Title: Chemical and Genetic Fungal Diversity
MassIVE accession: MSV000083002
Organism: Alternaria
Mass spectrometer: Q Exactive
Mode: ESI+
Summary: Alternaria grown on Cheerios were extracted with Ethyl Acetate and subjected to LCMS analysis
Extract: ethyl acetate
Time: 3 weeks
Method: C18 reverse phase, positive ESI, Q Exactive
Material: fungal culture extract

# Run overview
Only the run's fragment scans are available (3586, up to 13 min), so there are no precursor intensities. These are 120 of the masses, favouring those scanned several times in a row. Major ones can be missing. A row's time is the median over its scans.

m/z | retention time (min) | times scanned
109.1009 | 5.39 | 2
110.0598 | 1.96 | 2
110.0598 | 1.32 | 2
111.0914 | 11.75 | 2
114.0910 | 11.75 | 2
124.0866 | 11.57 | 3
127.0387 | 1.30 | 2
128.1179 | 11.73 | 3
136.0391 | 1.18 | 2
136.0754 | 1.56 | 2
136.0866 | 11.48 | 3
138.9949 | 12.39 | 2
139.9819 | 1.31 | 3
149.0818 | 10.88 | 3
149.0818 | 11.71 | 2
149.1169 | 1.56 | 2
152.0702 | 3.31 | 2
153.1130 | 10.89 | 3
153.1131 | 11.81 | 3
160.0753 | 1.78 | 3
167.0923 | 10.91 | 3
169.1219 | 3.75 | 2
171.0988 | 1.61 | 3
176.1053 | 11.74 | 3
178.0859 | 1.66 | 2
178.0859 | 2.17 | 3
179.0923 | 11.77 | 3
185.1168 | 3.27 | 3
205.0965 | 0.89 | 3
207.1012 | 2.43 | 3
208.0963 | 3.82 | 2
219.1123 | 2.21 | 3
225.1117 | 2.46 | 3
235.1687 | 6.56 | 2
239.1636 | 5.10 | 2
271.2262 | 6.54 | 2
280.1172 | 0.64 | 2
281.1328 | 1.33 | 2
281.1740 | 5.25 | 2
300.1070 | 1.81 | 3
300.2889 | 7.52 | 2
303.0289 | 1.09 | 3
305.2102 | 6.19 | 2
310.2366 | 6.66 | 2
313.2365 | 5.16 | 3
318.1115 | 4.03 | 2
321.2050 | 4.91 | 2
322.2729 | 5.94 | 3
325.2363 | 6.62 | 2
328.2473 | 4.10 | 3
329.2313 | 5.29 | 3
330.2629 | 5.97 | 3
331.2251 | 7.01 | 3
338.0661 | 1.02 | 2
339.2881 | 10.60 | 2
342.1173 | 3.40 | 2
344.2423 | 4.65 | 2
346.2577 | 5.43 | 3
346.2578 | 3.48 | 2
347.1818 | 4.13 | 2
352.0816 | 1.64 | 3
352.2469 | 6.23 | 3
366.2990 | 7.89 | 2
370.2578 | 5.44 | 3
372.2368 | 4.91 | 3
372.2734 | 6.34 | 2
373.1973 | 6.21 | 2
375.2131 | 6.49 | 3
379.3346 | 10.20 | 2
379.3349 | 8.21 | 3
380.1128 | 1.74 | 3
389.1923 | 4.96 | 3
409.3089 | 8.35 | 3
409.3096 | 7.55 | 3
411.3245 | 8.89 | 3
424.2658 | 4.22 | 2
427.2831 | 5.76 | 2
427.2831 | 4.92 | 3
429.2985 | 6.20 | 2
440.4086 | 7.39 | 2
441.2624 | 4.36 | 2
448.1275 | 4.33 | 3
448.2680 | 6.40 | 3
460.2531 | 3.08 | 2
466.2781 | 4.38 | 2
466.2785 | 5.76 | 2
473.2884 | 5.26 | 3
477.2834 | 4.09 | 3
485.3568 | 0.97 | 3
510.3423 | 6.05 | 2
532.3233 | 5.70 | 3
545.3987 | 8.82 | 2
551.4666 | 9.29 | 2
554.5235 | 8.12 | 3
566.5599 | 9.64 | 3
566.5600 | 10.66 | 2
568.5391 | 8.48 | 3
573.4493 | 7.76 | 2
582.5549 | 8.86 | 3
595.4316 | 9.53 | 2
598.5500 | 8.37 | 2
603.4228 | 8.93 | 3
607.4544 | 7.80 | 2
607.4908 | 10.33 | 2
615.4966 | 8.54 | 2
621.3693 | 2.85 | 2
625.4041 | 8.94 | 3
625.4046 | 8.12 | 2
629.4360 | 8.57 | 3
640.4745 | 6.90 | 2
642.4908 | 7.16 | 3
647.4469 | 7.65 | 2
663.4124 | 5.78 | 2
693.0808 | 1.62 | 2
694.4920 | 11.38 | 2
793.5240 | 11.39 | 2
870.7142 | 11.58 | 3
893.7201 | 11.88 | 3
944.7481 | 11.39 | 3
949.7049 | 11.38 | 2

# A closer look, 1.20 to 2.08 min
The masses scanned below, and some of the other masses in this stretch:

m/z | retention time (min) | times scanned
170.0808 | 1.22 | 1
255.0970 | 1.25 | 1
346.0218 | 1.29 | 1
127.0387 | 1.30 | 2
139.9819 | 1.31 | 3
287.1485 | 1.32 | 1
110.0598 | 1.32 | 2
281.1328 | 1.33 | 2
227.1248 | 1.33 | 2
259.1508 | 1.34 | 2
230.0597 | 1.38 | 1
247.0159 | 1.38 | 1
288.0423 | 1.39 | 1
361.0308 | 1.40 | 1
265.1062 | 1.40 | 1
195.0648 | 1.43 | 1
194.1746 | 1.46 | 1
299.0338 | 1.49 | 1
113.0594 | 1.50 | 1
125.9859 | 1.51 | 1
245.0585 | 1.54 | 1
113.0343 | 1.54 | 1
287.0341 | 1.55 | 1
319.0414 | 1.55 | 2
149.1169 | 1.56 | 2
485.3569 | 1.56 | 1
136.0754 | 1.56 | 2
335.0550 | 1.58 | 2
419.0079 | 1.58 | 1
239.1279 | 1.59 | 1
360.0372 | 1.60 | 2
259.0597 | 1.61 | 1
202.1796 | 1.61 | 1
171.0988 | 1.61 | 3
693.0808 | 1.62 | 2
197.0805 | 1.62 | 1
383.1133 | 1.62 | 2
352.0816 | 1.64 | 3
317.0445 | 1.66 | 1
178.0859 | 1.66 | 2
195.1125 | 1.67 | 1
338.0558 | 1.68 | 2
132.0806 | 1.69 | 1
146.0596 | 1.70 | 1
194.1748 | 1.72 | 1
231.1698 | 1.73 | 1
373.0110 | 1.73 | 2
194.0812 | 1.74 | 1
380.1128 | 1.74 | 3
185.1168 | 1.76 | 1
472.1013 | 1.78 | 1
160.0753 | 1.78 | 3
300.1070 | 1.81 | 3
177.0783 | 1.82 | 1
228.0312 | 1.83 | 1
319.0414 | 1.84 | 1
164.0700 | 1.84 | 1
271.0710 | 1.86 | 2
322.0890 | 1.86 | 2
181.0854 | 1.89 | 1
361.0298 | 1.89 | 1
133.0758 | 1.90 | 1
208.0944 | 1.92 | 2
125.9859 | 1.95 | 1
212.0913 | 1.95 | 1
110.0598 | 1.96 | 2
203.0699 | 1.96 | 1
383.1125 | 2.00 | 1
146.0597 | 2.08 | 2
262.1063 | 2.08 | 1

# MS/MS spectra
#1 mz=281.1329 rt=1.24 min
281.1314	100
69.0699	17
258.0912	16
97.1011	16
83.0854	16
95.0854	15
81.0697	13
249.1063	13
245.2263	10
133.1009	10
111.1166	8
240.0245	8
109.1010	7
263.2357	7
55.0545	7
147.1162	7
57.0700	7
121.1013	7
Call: Tentative composition C9H18N6NaO3+. Another ion of the same compound would help confirm this.
Fragment ions: m/z 281.1314 C9H18N6NaO3+ precursor; m/z 249.1063 C8H14N6NaO2+ (CH4O lost); m/z 69.0699 C5H9+; m/z 57.0700 C4H9+; m/z 55.0545 C4H7+

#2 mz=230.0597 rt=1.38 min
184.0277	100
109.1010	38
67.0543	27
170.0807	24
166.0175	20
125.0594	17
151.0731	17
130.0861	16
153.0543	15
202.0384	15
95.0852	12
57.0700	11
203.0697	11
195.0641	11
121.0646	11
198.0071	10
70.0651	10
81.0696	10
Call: Low-mass fragments fit 170.0807 C8H12NO3+, 153.0543 C8H9O3+, 130.0861 C6H12NO2+, 125.0594 C7H9O2+, 95.0852 C7H11+, 81.0696 C6H9+, 70.0651 C4H8N+, 67.0543 C5H7+, 57.0700 C4H9+.

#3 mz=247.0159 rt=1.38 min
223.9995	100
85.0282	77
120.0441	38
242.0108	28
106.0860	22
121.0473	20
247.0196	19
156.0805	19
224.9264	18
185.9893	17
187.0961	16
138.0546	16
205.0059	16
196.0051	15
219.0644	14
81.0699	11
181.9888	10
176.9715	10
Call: Neutral losses: C2H2O to 205.0059.

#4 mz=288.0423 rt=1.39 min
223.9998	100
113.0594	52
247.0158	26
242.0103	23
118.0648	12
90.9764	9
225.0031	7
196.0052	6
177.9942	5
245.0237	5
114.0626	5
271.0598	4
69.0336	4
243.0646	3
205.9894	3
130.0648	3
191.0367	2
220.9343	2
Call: Low-mass fragments fit 118.0648 C8H8N+.

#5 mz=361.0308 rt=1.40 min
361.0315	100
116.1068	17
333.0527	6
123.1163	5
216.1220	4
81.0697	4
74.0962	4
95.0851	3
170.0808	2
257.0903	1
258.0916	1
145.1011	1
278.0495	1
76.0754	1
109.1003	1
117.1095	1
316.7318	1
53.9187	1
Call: Tentative composition C15H14KO8+. Another ion of the same compound would help confirm this.

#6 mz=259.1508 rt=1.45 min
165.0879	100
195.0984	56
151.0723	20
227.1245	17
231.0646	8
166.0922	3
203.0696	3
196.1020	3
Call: Ion C9H19N6O3+, likely [M+H]+ of C9H18N6O3; structure open. Class: Triazines.
Possible structures for C9H18N6O3 [M+H]+ (probability): COCNc1nc(NCOC)nc(NCOC)n1: 0.45; COCNc1nc(N)nc(N(COC)COC)n1: 0.24; other: 0.31
Fragment ions: m/z 227.1245 C8H15N6O2+ (CH4O lost); m/z 195.0984 C7H11N6O+; m/z 165.0879 C6H9N6+

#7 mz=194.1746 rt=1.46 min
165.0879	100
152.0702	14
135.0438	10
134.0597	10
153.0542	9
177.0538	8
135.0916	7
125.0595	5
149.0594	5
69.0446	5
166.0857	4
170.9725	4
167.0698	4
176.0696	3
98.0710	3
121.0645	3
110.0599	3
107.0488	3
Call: No annotation.

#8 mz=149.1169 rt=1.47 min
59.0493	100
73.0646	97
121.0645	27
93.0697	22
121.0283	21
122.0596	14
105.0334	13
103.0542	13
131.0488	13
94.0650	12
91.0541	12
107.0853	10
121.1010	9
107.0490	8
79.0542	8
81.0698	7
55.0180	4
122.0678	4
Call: Ion C7H17O3+, likely [M+H]+ of C7H16O3; structure open. Class: Organooxygen compounds.
Fragment ions: m/z 81.0698 C6H9+; m/z 79.0542 C6H7+; m/z 73.0646 C4H9O+ (C3H8O2 lost); m/z 59.0493 C3H7O+ (C4H10O2 lost); m/z 55.0180 C3H3O+

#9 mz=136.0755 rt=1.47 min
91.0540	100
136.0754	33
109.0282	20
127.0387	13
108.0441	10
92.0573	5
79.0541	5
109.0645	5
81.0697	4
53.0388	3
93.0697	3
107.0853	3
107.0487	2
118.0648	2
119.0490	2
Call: Ion formula C8H10NO+; adduct and structure open.
Fragment ions: m/z 136.0754 C8H10NO+ precursor; m/z 109.0645 C7H9O+ (HCN lost); m/z 108.0441 C6H6NO+ (C2H4 lost); m/z 91.0540 C7H7+ (CH3NO lost); m/z 81.0697 C6H9+ (C2HNO lost); m/z 79.0541 C6H7+ (C2H3NO lost)

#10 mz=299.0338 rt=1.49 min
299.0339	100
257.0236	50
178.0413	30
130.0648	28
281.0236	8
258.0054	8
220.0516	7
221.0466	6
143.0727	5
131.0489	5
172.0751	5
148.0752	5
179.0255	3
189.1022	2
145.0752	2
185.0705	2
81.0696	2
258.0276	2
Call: Ion formula C13H13Cl2N2O2+; adduct and structure open.
Fragment ions: m/z 299.0339 C13H13Cl2N2O2+ precursor; m/z 281.0236 C13H11Cl2N2O+ (H2O lost); m/z 257.0236 C11H11Cl2N2O+ (C2H2O lost); m/z 221.0466 C11H10ClN2O+ (C2H3ClO lost); m/z 220.0516 C12H11ClNO+ (CH2ClNO lost); m/z 189.1022 C11H13N2O+; m/z 185.0705 C11H9N2O+; m/z 179.0255 C10H8ClO+; m/z 178.0413 C10H9ClN+; m/z 172.0751 C11H10NO+; m/z 148.0752 C9H10NO+; m/z 145.0752 C9H9N2+; m/z 143.0727 C10H9N+•; m/z 131.0489 C9H7O+; m/z 130.0648 C9H8N+; m/z 81.0696 C6H9+

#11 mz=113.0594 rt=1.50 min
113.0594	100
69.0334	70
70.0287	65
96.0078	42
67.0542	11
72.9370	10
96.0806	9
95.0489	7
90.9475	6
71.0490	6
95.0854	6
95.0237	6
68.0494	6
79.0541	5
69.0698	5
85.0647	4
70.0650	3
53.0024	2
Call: Ion formula C6H9O2+; adduct and structure open.

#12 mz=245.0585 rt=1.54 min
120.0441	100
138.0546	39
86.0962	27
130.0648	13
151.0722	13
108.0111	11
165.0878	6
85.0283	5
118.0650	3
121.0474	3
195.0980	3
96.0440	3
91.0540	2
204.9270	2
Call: Ion C9H13N2O4S+, likely [M+H]+ of C9H12N2O4S; structure open.
Fragment ions: m/z 138.0546 C7H8NO2+; m/z 130.0648 C9H8N+; m/z 120.0441 C7H6NO+; m/z 108.0111 C2H6NO2S+; m/z 85.0283 C4H5O2+

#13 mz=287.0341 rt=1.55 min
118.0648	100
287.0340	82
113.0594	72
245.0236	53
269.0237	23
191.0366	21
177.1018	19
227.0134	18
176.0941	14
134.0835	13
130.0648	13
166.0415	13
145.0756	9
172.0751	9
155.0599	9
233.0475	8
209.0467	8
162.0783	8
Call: Tentative composition C12H13Cl2N2O2+.
Fragment ions: m/z 287.0340 C12H13Cl2N2O2+ precursor; m/z 269.0237 C12H11Cl2N2O+ (H2O lost); m/z 245.0236 C10H11Cl2N2O+ (C2H2O lost); m/z 233.0475 C12H10ClN2O+; m/z 227.0134 C10H9Cl2N2+ (C2H4O2 lost); m/z 209.0467 C10H10ClN2O+ (C2H3ClO lost); m/z 191.0366 C10H8ClN2+ (C2H5ClO2 lost); m/z 177.1018 C10H13N2O+; m/z 176.0941 C10H12N2O+•; m/z 172.0751 C11H10NO+; m/z 166.0415 C9H9ClN+; m/z 155.0599 C10H7N2+; m/z 145.0756 C9H9N2+; m/z 134.0835 C8H10N2+•; m/z 130.0648 C9H8N+; m/z 118.0648 C8H8N+; m/z 113.0594 C6H9O2+

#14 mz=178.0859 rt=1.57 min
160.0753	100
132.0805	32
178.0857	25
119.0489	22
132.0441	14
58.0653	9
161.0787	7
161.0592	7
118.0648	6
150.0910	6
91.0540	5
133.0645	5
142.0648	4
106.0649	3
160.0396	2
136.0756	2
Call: Ion formula C10H12NO2+; adduct and structure open.
Possible structures for C10H11NO2 [M+H]+ (probability): 5-Hydroxytryptophol, OCCc1c[nH]c2ccc(O)cc12: 0.11; 2-(1H-indol-3-yl)ethane-1,1-diol, OC(O)Cc1c[nH]c2ccccc12: 0.04; other: 0.85
Fragment ions: m/z 178.0857 C10H12NO2+ precursor; m/z 161.0592 C10H9O2+ (NH3 lost); m/z 160.0753 C10H10NO+ (H2O lost); m/z 150.0910 C9H12NO+ (CO lost); m/z 142.0648 C10H8N+ (2 H2O lost); m/z 133.0645 C9H9O+ (CH3NO lost); m/z 132.0805 C9H10N+ (CH2O2 lost); m/z 132.0441 C8H6NO+ (C2H6O lost); m/z 119.0489 C8H7O+ (C2H5NO lost); m/z 118.0648 C8H8N+ (C2H4O2 lost); m/z 91.0540 C7H7+ (C3H5NO2 lost); m/z 58.0653 C3H8N+

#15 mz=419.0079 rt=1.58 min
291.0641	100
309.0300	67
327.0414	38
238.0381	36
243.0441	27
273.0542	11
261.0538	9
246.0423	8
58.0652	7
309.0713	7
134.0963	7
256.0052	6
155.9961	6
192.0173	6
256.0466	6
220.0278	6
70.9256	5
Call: Low-mass fragments fit 134.0963 C9H12N+, 58.0652 C3H8N+.

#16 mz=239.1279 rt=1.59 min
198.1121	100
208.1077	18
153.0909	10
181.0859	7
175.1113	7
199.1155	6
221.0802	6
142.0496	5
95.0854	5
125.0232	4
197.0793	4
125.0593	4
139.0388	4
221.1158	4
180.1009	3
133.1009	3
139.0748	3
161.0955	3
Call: Ion C13H19O4+, likely [M+H]+ of C13H18O4; structure open. Some main peaks are unassigned, so the spectrum may be mixed.

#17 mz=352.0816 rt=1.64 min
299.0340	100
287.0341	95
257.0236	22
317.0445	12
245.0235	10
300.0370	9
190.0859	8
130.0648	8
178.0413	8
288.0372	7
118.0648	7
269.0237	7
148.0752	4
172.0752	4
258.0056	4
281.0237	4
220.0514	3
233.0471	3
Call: [M+NH4]+ of C13H16Cl2N2O4; best candidate, uncertain: CC(=O)Nc1ccc(C(O)C(CO)NC(=O)C(Cl)Cl)cc1. Class: Benzene and substituted derivatives.
Possible structures for C13H16Cl2N2O4 [M+NH4]+ (probability): CC(=O)Nc1ccc(C(O)C(CO)NC(=O)C(Cl)Cl)cc1: 0.67; CC(=O)Nc1cccc(C(O)C(CO)NC(=O)C(Cl)Cl)c1 (in silico): 0.03; other: 0.30
Fragment ions: m/z 317.0445 C13H15Cl2N2O3+ (H2O + NH3 lost); m/z 299.0340 C13H13Cl2N2O2+ (2 H2O + NH3 lost); m/z 287.0341 C12H13Cl2N2O2+; m/z 269.0237 C12H11Cl2N2O+; m/z 257.0236 C11H11Cl2N2O+; m/z 245.0235 C10H11Cl2N2O+; m/z 190.0859 C11H12NO2+; m/z 178.0413 C10H9ClN+; m/z 148.0752 C9H10NO+; m/z 130.0648 C9H8N+; m/z 118.0648 C8H8N+

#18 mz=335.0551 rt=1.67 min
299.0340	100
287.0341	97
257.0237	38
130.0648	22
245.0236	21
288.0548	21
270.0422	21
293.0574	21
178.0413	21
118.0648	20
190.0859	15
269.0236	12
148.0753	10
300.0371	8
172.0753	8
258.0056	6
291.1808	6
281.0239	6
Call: Comes out with scan 17, and the two masses fit one molecule, C13H16Cl2N2O4, as [M+NH4]+ there and [M+H]+ here. That would make the ion C13H17Cl2N2O4+.
Possible structures for C13H16Cl2N2O4 [M+H]+ (probability): CC(=O)Nc1ccc(C(O)C(CO)NC(=O)C(Cl)Cl)cc1: 0.44; other: 0.56
Fragment ions: m/z 299.0340 C13H13Cl2N2O2+ (2 H2O lost); m/z 293.0574 C12H17Cl2NO3+•; m/z 287.0341 C12H13Cl2N2O2+ (CH4O2 lost); m/z 281.0239 C13H11Cl2N2O+ (3 H2O lost); m/z 269.0236 C12H11Cl2N2O+; m/z 257.0237 C11H11Cl2N2O+ (C2H6O3 lost); m/z 245.0236 C10H11Cl2N2O+ (C3H6O3 lost); m/z 190.0859 C11H12NO2+; m/z 178.0413 C10H9ClN+; m/z 172.0753 C11H10NO+; m/z 148.0753 C9H10NO+; m/z 130.0648 C9H8N+; m/z 118.0648 C8H8N+

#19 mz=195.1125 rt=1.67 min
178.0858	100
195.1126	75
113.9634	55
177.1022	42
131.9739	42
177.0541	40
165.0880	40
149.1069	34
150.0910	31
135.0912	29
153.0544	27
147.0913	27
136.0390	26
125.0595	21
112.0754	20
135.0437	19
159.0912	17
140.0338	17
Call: Tentative composition C10H15N2O2+.
Possible structures for C10H14N2O2 [M+H]+ (probability): O=C1C2CCCN2C(=O)C2CCCN12: 0.21; C=CCC1NC(=O)C2CCCN2C1=O: 0.05; other: 0.74
Fragment ions: m/z 195.1126 C10H15N2O2+ precursor; m/z 178.0858 C10H12NO2+ (NH3 lost); m/z 177.1022 C10H13N2O+ (H2O lost); m/z 159.0912 C10H11N2+ (2 H2O lost); m/z 150.0910 C9H12NO+ (CH3NO lost); m/z 149.1069 C9H13N2+ (CH2O2 lost); m/z 147.0913 C9H11N2+ (CH4O2 lost); m/z 136.0390 C7H6NO2+ (C3H9N lost); m/z 135.0912 C8H11N2+ (C2H4O2 lost); m/z 135.0437 C8H7O2+ (C2H8N2 lost); m/z 125.0595 C7H9O2+ (C3H6N2 lost); m/z 112.0754 C6H10NO+ (C4H5NO lost)

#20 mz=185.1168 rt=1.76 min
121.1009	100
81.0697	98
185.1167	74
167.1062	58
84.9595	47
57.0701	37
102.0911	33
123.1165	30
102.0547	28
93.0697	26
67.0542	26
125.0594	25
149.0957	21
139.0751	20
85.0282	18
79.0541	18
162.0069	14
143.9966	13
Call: Ion C10H17O3+, likely [M+H]+ of C10H16O3; structure open.
Fragment ions: m/z 185.1167 C10H17O3+ precursor; m/z 167.1062 C10H15O2+ (H2O lost); m/z 149.0957 C10H13O+ (2 H2O lost); m/z 139.0751 C8H11O2+ (C2H6O lost); m/z 125.0594 C7H9O2+ (C3H8O lost); m/z 123.1165 C9H15+ (CH2O3 lost); m/z 93.0697 C7H9+ (C3H8O3 lost); m/z 85.0282 C4H5O2+; m/z 81.0697 C6H9+; m/z 79.0541 C6H7+; m/z 67.0542 C5H7+; m/z 57.0701 C4H9+

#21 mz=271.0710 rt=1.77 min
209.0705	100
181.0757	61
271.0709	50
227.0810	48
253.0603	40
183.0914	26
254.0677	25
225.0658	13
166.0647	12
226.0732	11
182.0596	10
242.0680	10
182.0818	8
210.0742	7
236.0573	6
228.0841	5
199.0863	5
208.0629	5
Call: Ion C14H11N2O4+, likely [M+H]+ of C14H10N2O4; structure open.
Possible structures for C14H10N2O4 [M+H]+ (probability): 5,10-dihydrophenazine-2,7-dicarboxylic acid, O=C(O)c1ccc2c(c1)Nc1ccc(C(=O)O)cc1N2: 0.18; 5,5a-dihydrophenazine-1,6-dicarboxylic acid, O=C(O)C1=CC=CC2=Nc3c(cccc3C(=O)O)NC12: 0.12; 10H-phenazine-1,5-dicarboxylic acid, O=C(O)c1cccc2c1Nc1ccccc1N2C(=O)O: 0.06; 1,10-phenanthroline-1,10-dicarboxylic acid, O=C(O)N1C=CC=c2ccc3c(c21)N(C(=O)O)C=CC=3: 0.03; other: 0.61
Fragment ions: m/z 271.0709 C14H11N2O4+ precursor; m/z 254.0677 C14H10N2O3+•; m/z 253.0603 C14H9N2O3+ (H2O lost); m/z 227.0810 C13H11N2O2+ (CO2 lost); m/z 226.0732 C13H10N2O2+•; m/z 225.0658 C13H9N2O2+ (CH2O2 lost); m/z 209.0705 C13H9N2O+ (CH2O3 lost); m/z 199.0863 C12H11N2O+ (C2O3 lost); m/z 183.0914 C12H11N2+ (C2O4 lost); m/z 182.0596 C12H8NO+ (C2H3NO3 lost); m/z 181.0757 C12H9N2+ (C2H2O4 lost); m/z 166.0647 C12H8N+

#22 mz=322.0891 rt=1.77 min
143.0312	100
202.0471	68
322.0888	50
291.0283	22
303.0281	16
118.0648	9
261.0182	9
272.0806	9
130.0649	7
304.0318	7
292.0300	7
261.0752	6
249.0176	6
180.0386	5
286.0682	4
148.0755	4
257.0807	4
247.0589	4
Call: Ion C13H17NNaO7+, likely [M+Na]+ of C13H17NO7; structure open.
Possible structures for C13H17NO7 [M+Na]+ (probability): O=CC(Nc1ccc(C(=O)O)cc1)C(O)C(O)C(O)CO (in silico): 0.11; Nc1ccc(C(=O)OC(C=O)C(O)C(O)C(O)CO)cc1: 0.04; O=C(O)c1ccccc1NC1OC(CO)C(O)C(O)C1O: 0.03; other: 0.82
Fragment ions: m/z 322.0888 C13H17NNaO7+ precursor; m/z 202.0471 C9H9NNaO3+; m/z 143.0312 C4H8NaO4+; m/z 130.0649 C9H8N+; m/z 118.0648 C8H8N+

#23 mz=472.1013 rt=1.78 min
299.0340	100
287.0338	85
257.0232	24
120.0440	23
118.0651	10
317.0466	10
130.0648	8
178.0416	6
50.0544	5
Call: Level 4: C26H18NO8+.
Fragment ions: m/z 130.0648 C9H8N+; m/z 120.0440 C7H6NO+; m/z 118.0651 C8H8N+

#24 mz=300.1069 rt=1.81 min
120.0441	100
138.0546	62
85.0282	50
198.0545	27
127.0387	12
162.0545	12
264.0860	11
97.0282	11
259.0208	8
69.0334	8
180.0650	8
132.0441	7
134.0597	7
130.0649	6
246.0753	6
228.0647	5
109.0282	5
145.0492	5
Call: Elutes with scan 22, and the two masses fit one molecule, C13H17NO7, as [M+Na]+ there and [M+H]+ here. The ion is then C13H18NO7+.
Possible structures for C13H17NO7 [M+H]+ (probability): O=C(O)c1ccccc1NC1OC(CO)C(O)C(O)C1O: 0.36; anthraniloyl-O-glucose, Nc1ccccc1C(=O)OC1OC(CO)C(O)C(O)C1O: 0.05; other: 0.59
Fragment ions: m/z 264.0860 C13H14NO5+ (2 H2O lost); m/z 246.0753 C13H12NO4+ (3 H2O lost); m/z 228.0647 C13H10NO3+; m/z 198.0545 C12H8NO2+; m/z 180.0650 C9H10NO3+; m/z 162.0545 C9H8NO2+; m/z 145.0492 C6H9O4+; m/z 138.0546 C7H8NO2+; m/z 134.0597 C8H8NO+; m/z 132.0441 C8H6NO+; m/z 130.0649 C9H8N+; m/z 127.0387 C6H7O3+; m/z 120.0441 C7H6NO+; m/z 109.0282 C6H5O2+; m/z 97.0282 C5H5O2+; m/z 85.0282 C4H5O2+; m/z 69.0334 C4H5O+

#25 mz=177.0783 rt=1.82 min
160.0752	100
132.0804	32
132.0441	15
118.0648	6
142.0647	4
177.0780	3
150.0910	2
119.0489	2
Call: Low-mass fragments fit 132.0804 C9H10N+, 118.0648 C8H8N+.

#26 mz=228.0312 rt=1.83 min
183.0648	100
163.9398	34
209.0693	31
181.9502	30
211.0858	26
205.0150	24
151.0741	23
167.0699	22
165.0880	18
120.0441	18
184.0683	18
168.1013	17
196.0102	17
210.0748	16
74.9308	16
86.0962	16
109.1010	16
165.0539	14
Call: No confident match or formula.

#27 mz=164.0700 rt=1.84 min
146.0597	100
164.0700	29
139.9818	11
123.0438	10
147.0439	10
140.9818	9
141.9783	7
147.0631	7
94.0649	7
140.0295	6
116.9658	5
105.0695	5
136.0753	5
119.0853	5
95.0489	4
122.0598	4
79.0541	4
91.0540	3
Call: Ion formula C9H10NO2+; adduct and structure open.
Possible structures for C9H9NO2 [M+H]+ (probability): 3-(4-hydroxyphenyl)prop-2-enamide, NC(=O)C=Cc1ccc(O)cc1: 0.19; other: 0.81
Fragment ions: m/z 164.0700 C9H10NO2+ precursor; m/z 147.0439 C9H7O2+ (NH3 lost); m/z 146.0597 C9H8NO+ (H2O lost); m/z 136.0753 C8H10NO+ (CO lost); m/z 123.0438 C7H7O2+ (C2H3N lost); m/z 105.0695 C8H9+ (CHNO2 lost); m/z 95.0489 C6H7O+ (C3H3NO lost); m/z 94.0649 C6H8N+ (C3H2O2 lost)

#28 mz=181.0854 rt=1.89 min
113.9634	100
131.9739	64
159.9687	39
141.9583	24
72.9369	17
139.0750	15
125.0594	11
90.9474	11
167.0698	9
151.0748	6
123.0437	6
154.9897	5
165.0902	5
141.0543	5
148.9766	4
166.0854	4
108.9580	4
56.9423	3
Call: Ion formula C10H13O3+; adduct and structure open. Some main peaks are unassigned, so the spectrum may be mixed.

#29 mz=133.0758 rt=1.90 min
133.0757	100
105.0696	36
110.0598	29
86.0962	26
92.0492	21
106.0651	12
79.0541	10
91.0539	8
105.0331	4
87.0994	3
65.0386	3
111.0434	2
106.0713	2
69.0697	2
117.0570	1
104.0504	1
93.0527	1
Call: Ion formula C8H9N2+; adduct and structure open.

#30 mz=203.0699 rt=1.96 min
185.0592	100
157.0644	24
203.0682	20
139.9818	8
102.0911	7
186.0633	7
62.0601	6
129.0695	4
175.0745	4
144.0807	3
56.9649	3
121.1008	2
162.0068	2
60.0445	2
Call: Ion C12H11O3+, likely [M+H]+ of C12H10O3; structure open.
Fragment ions: m/z 203.0682 C12H11O3+ precursor; m/z 185.0592 C12H9O2+ (H2O lost); m/z 157.0644 C11H9O+ (CH2O2 lost); m/z 129.0695 C10H9+ (C2H2O3 lost)

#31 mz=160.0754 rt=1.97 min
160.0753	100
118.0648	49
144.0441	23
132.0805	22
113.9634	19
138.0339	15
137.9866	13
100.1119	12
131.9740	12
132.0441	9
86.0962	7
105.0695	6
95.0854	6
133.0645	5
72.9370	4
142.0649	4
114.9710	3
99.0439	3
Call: Ion formula C10H10NO+; adduct and structure open. Possibly formed in the source.
Fragment ions: m/z 160.0753 C10H10NO+ precursor; m/z 144.0441 C9H6NO+ (CH4 lost); m/z 142.0649 C10H8N+ (H2O lost); m/z 133.0645 C9H9O+ (HCN lost); m/z 132.0805 C9H10N+ (CO lost); m/z 132.0441 C8H6NO+ (C2H4 lost); m/z 118.0648 C8H8N+ (C2H2O lost); m/z 105.0695 C8H9+ (C2HNO lost)

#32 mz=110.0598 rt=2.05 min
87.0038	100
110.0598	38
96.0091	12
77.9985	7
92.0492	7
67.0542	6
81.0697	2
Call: Ion formula C6H8NO+; adduct and structure open. Some main peaks are unassigned, so the spectrum may be mixed.

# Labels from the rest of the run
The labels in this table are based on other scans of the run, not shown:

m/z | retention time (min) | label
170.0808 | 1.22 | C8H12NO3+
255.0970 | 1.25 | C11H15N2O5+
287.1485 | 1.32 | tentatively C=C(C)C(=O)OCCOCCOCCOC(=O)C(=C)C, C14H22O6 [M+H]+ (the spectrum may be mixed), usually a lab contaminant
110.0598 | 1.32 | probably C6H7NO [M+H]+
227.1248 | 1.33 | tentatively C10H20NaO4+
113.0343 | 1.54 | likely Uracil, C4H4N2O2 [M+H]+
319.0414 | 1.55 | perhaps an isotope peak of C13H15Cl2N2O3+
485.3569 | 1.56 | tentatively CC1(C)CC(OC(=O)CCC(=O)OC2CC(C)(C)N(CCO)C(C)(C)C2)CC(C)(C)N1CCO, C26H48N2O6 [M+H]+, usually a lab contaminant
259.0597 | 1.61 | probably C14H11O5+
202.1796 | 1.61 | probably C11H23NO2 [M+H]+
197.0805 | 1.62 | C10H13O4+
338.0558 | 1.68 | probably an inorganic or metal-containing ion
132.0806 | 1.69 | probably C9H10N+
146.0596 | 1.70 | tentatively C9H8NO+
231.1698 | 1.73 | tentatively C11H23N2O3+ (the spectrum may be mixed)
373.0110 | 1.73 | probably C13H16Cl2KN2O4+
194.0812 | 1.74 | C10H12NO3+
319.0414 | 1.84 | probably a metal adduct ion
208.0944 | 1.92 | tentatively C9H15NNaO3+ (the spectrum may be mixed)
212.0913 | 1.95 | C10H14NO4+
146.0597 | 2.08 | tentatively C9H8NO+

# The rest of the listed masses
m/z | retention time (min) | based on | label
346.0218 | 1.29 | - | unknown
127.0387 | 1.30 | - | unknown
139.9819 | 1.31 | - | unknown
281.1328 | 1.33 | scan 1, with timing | probably [M+Na]+ of the molecule that gives 259.1508 (C9H18N6O3)
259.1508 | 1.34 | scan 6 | probably C9H18N6O3 [M+H]+
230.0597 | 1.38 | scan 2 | unknown
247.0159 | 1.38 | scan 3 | unknown
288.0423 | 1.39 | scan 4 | unknown
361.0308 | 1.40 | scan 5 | tentatively C15H14KO8+
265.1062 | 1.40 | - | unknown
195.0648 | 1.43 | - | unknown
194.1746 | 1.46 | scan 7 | unknown
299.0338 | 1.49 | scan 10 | C13H13Cl2N2O2+
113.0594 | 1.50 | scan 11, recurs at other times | probably C6H9O2+ (perhaps background, or a peak's tail)
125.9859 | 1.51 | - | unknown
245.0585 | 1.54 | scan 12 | probably C9H12N2O4S [M+H]+
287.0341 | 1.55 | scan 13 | tentatively C12H13Cl2N2O2+
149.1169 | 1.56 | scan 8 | probably C7H16O3 [M+H]+
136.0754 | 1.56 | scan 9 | C8H10NO+
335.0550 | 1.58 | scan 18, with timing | probably [M+H]+ of the molecule that gives 352.0816 (tentatively CC(=O)Nc1ccc(C(O)C(CO)NC(=O)C(Cl)Cl)cc1)
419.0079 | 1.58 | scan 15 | unknown
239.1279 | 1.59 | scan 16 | probably C13H18O4 [M+H]+ (the spectrum may be mixed)
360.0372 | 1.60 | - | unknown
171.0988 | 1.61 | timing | probably [M+Na]+ of the molecule that gives 149.1169 (C7H16O3)
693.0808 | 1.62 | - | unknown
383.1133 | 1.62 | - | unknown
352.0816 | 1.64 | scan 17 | tentatively CC(=O)Nc1ccc(C(O)C(CO)NC(=O)C(Cl)Cl)cc1, C13H16Cl2N2O4 [M+NH4]+
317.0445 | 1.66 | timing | probably [M+H-H2O]+ of the molecule that gives 352.0816 (tentatively CC(=O)Nc1ccc(C(O)C(CO)NC(=O)C(Cl)Cl)cc1)
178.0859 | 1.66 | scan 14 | C10H12NO2+
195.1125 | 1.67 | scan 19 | tentatively C10H15N2O2+
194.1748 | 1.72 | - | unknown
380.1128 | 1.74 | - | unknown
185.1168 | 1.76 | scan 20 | probably C10H16O3 [M+H]+
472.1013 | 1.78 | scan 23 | C26H18NO8+
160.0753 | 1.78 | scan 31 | C10H10NO+
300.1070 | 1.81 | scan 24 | probably C13H17NO7 [M+H]+
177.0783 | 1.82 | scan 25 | unknown
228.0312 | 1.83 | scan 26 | unknown
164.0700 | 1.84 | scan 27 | C9H10NO2+
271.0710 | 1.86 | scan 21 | probably C14H10N2O4 [M+H]+
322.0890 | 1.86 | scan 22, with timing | probably [M+Na]+ of the molecule that gives 300.1070 (C13H17NO7)
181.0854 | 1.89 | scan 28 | probably C10H13O3+ (the spectrum may be mixed)
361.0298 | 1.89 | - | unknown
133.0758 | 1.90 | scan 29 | probably C8H9N2+
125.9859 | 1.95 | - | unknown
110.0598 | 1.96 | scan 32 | probably C6H8NO+ (the spectrum may be mixed)
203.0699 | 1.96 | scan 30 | probably C12H10O3 [M+H]+
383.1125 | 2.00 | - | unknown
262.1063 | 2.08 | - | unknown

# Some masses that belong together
- At 1.34 min, 2 masses probably come from one molecule, C9H18N6O3: 259.1508 [M+H]+ and 281.1328 [M+Na]+.
- At 1.56 min, 2 masses probably come from one molecule, C7H16O3: 149.1169 [M+H]+ and 171.0988 [M+Na]+.
- At 1.64 min, 3 masses probably come from one molecule, tentatively CC(=O)Nc1ccc(C(O)C(CO)NC(=O)C(Cl)Cl)cc1 (C13H16Cl2N2O4): 352.0816 [M+NH4]+, 335.0550 [M+H]+ and 317.0445 [M+H-H2O]+.
- At 1.81 min, 2 masses probably come from one molecule, C13H17NO7: 300.1070 [M+H]+ and 322.0890 [M+Na]+.